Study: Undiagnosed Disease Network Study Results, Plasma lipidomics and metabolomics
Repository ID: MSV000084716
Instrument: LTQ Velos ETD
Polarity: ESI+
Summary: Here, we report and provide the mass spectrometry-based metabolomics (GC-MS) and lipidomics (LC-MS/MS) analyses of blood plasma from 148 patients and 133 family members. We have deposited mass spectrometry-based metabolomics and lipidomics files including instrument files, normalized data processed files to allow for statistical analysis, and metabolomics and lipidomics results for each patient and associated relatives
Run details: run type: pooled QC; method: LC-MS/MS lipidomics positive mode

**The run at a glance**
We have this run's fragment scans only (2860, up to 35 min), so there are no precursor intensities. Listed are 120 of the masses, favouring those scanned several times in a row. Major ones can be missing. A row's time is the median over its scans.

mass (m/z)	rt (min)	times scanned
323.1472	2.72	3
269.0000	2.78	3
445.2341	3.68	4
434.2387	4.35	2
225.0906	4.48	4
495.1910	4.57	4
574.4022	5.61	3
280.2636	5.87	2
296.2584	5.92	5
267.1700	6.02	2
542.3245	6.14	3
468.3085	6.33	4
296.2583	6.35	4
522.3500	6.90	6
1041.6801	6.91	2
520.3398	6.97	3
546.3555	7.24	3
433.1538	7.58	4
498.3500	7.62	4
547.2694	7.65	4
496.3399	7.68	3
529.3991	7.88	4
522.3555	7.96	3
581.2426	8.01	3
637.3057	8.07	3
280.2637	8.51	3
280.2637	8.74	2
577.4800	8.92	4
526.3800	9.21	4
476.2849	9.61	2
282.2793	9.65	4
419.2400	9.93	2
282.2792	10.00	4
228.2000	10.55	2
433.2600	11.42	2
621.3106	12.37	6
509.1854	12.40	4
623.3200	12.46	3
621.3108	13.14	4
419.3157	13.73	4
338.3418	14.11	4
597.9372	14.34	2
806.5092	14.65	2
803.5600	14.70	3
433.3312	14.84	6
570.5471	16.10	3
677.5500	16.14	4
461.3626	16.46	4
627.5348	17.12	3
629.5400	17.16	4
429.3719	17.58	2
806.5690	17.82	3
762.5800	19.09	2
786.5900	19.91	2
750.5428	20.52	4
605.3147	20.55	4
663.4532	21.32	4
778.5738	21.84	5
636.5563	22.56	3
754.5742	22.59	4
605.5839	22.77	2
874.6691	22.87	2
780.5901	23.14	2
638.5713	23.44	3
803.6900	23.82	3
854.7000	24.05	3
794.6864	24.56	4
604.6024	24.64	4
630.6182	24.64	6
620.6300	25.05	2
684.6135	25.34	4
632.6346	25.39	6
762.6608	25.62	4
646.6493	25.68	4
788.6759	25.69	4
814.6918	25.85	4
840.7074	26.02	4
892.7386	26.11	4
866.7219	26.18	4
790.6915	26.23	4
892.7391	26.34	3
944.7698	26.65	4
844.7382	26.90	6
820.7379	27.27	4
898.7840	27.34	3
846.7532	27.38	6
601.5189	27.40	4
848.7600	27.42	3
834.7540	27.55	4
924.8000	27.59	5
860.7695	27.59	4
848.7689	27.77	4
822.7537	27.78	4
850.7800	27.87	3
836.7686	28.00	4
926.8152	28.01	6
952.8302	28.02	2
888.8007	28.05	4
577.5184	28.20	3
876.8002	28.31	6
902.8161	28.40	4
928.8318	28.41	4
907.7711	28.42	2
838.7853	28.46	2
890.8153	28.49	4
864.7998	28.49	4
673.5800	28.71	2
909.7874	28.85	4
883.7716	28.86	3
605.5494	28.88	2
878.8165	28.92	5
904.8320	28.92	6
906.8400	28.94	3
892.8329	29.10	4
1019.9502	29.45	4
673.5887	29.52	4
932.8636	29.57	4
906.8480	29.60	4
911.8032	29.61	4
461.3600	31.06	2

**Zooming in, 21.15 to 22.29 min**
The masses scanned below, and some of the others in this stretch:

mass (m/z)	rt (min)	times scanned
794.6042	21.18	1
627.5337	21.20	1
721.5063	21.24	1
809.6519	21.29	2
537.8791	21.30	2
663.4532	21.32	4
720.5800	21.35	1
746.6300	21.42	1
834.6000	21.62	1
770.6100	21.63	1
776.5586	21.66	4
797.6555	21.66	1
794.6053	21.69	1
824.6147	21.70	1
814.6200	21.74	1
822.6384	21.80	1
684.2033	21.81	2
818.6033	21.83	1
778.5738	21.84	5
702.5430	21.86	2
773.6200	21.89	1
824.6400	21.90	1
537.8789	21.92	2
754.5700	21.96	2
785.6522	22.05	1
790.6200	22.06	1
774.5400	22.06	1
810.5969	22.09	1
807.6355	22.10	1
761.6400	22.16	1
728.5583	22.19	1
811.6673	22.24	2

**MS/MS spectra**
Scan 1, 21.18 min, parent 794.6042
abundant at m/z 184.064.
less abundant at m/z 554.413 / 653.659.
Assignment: A weak lead: PC 38:3, C46H86NO8P, [M+H-H2O]+. Estimated probability 0.59.

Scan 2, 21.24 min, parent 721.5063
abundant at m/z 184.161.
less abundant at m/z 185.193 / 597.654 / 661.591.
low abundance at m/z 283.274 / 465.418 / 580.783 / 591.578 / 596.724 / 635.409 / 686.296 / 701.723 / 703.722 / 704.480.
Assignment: Best ion formula, uncertain: C38H73O12+. This scan alone may not settle the call.

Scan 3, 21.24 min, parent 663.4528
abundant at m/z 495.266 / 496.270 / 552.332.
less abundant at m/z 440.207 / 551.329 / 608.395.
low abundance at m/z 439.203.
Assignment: [M+H]+ of C42H63O4P, probably Tris(2,4-di-tert-butylphenyl)phosphate, CC(C)(C)c1ccc(OP(=O)(Oc2ccc(C(C)(C)C)cc2C(C)(C)C)Oc2ccc(C(C)(C)C)cc2C(C)(C)C)c(C(C)(C)C)c1.

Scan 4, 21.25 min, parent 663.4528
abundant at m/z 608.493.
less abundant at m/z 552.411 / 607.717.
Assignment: The ion is C42H64O4P+. This scan alone may not settle the call. Much of the strong signal is not assigned to this ion.

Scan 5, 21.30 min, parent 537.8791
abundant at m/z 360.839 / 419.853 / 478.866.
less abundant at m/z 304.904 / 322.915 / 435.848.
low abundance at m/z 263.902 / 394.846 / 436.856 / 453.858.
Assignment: Likely inorganic or metal-containing ion. Estimated probability 0.80.

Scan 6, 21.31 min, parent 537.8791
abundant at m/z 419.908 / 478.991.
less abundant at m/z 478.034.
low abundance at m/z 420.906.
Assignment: Likely inorganic or metal-containing ion. This scan alone may not settle the call. Estimated probability 0.78.

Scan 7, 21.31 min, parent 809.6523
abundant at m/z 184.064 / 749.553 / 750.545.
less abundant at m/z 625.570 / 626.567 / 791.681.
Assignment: Best ion formula, uncertain: C47H90N2O6P+. This scan alone may not settle the call. Much of the strong signal is not assigned to this ion.

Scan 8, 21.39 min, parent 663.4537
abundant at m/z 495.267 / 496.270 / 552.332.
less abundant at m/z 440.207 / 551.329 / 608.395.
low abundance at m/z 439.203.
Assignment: [M+H]+ of C42H63O4P, probably Tris(2,4-di-tert-butylphenyl)phosphate, CC(C)(C)c1ccc(OP(=O)(Oc2ccc(C(C)(C)C)cc2C(C)(C)C)Oc2ccc(C(C)(C)C)cc2C(C)(C)C)c(C(C)(C)C)c1.

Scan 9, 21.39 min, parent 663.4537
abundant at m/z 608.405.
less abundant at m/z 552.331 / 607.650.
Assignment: The ion is C42H64O4P+. This scan alone may not settle the call.

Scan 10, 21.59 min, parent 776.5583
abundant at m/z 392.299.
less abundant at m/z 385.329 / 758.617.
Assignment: Best ion formula, uncertain: C45H79NO7P+. This scan alone may not settle the call.

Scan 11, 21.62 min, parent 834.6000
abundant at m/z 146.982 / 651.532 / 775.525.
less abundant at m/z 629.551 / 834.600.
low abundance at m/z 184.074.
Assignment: Best ion formula, uncertain: C46H86NNaO8P+. Estimated probability 0.59. Class: Glycerophospholipids.
Peaks: m/z 146.982 C2H5NaO4P+ | m/z 775.525 C43H77NaO8P+ (loss of C3H9N) | m/z 834.600 C46H86NNaO8P+ (precursor)

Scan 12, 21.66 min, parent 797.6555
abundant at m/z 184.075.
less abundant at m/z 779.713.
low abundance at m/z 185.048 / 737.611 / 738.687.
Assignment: Best ion formula, uncertain: C46H90N2O6P+. This scan alone may not settle the call.

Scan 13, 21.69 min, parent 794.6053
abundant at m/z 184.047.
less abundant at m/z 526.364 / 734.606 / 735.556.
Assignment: Best ion formula, uncertain: C46H85NO7P+. This scan alone may not settle the call. Much of the strong signal is not assigned to this ion.

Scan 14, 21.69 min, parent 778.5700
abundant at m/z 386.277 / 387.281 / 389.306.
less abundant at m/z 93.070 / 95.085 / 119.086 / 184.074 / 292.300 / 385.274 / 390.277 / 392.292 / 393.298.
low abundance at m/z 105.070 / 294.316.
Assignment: Best ion formula, uncertain: C45H81NO7P+. Estimated probability 0.88. Class: Glycerophospholipids. This scan alone may not settle the call.
Peaks: m/z 93.070 C7H9+ | m/z 95.085 C7H11+ | m/z 105.070 C8H9+ | m/z 119.086 C9H11+ | m/z 184.074 C5H15NO4P+ | m/z 292.300 C20H38N+ | m/z 294.316 C20H40N+ | m/z 385.274 C25H37O3+ | m/z 389.306 C25H41O3+ | m/z 390.277 C20H41NO4P+ | m/z 392.292 C20H43NO4P+ | m/z 393.298 C24H41O4+

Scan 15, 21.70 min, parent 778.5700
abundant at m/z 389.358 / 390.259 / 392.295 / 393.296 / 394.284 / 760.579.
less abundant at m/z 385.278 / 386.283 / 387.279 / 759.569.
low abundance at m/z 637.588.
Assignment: Best ion formula, uncertain: C45H81NO7P+. This scan alone may not settle the call.

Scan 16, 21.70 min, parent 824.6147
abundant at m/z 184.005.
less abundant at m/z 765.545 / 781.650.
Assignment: Best ion formula, uncertain: C47H87NO8P+. This scan alone may not settle the call. Much of the strong signal is not assigned to this ion.

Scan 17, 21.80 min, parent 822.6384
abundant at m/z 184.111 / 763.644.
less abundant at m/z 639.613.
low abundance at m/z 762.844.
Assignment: Best ion formula, uncertain: C48H89NO7P+. This scan alone may not settle the call.

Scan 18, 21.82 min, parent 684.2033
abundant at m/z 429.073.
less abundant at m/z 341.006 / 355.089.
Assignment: Likely siloxane background ion. This scan alone may not settle the call. Estimated probability 0.93.

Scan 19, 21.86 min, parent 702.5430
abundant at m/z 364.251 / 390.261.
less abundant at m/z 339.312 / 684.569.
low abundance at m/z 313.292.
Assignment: The ion is C39H77NO7P+. Estimated probability 0.97. Class: Glycerophospholipids. This scan alone may not settle the call.

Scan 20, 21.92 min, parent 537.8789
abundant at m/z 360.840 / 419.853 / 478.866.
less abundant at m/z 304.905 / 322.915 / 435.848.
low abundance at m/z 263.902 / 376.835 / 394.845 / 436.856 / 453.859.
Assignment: Likely inorganic or metal-containing ion. Estimated probability 0.80.

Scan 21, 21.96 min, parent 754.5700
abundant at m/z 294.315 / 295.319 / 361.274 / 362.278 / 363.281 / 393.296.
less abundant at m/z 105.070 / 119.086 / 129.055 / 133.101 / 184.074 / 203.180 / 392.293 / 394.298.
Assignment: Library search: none. Formula: undetermined. By mass alone: 133.101 C10H13+, 129.055 C6H9O3+, 119.086 C9H11+, 105.070 C8H9+.

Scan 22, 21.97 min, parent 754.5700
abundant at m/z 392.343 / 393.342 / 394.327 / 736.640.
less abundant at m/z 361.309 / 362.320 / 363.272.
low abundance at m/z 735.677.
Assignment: Best ion formula, uncertain: C43H81NO7P+. This scan alone may not settle the call.

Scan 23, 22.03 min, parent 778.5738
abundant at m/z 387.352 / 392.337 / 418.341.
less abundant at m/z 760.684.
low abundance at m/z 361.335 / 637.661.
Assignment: Best ion formula, uncertain: C45H81NO7P+. This scan alone may not settle the call.

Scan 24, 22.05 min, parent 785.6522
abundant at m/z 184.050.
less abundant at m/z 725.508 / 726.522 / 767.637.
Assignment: Likely the lipid SM 40:2;O2 (C45H89N2O6P, [M+H]+). Estimated probability 0.85.

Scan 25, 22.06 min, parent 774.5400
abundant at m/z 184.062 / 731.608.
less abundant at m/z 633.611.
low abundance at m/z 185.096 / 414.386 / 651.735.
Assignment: Best ion formula, uncertain: C43H78NNaO7P+. This scan alone may not settle the call. Much of the strong signal is not assigned to this ion.

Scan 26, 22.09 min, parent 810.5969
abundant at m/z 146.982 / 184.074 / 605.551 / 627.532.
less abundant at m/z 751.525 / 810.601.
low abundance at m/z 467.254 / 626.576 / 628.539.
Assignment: Best ion formula, uncertain: C44H86NNaO8P+. This scan alone may not settle the call. Estimated probability 0.88.
Peaks: m/z 146.982 C2H5NaO4P+ | m/z 467.254 C23H41NaO6P+ | m/z 605.551 C39H73O4+ | m/z 628.539 C35H76NNaO4P+ | m/z 751.525 C41H77NaO8P+ (loss of C3H9N) | m/z 810.601 C44H86NNaO8P+ (precursor)

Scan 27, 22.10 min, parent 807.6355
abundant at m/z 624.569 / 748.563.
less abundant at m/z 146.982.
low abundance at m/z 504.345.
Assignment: Comes out with scan 24, and together they fit one molecule, C45H89N2O6P, as [M+H]+ there and [M+Na]+ here. A weak lead: SM 40:2;O2, C45H89N2O6P, [M+Na]+. Estimated probability 0.51.
Peaks: m/z 146.982 C2H5NaO4P+ | m/z 504.345 C26H51NO6P+ | m/z 748.563 C42H80NNaO6P+ (loss of C3H9N)

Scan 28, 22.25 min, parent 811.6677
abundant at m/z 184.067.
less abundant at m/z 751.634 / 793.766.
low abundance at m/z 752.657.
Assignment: The ion is C47H92N2O6P+. This scan alone may not settle the call.

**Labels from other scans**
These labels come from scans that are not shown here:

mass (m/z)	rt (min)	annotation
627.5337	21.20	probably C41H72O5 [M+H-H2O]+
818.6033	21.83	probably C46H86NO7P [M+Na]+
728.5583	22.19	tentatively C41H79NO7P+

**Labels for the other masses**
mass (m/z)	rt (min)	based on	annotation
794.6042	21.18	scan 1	tentatively PC 38:3, C46H86NO8P [M+H-H2O]+
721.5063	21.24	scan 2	tentatively C38H73O12+
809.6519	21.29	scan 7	tentatively C47H90N2O6P+ (the spectrum may be mixed)
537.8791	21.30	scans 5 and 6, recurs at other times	probably an inorganic or metal-containing ion (perhaps background, or a peak's tail)
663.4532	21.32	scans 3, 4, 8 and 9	likely Tris(2,4-di-tert-butylphenyl)phosphate, C42H63O4P [M+H]+, usually a lab contaminant
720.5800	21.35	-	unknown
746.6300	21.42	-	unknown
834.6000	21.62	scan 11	tentatively C46H86NNaO8P+
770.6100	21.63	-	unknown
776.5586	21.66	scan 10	tentatively C45H79NO7P+
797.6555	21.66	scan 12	tentatively C46H90N2O6P+
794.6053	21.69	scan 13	tentatively C46H85NO7P+ (the spectrum may be mixed)
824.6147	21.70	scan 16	tentatively C47H87NO8P+ (the spectrum may be mixed)
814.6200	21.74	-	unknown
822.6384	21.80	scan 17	tentatively C48H89NO7P+
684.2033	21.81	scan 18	probably a siloxane background ion
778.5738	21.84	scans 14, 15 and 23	tentatively C45H81NO7P+
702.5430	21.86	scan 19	probably C39H77NO7P+
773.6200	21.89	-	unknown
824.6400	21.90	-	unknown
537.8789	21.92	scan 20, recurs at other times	probably an inorganic or metal-containing ion (perhaps background, or a peak's tail)
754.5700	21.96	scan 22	tentatively C43H81NO7P+
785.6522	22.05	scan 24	likely SM 40:2;O2, C45H89N2O6P [M+H]+
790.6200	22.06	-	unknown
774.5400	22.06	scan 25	tentatively C43H78NNaO7P+ (the spectrum may be mixed)
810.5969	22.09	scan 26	tentatively C44H86NNaO8P+
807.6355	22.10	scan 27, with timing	probably [M+Na]+ of the molecule that gives 785.6522 (likely SM 40:2;O2)
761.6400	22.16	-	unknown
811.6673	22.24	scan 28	probably C47H92N2O6P+

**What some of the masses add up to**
- At 22.05 min, 2 masses probably come from one molecule, likely SM 40:2;O2 (C45H89N2O6P): 785.6522 [M+H]+ and 807.6355 [M+Na]+.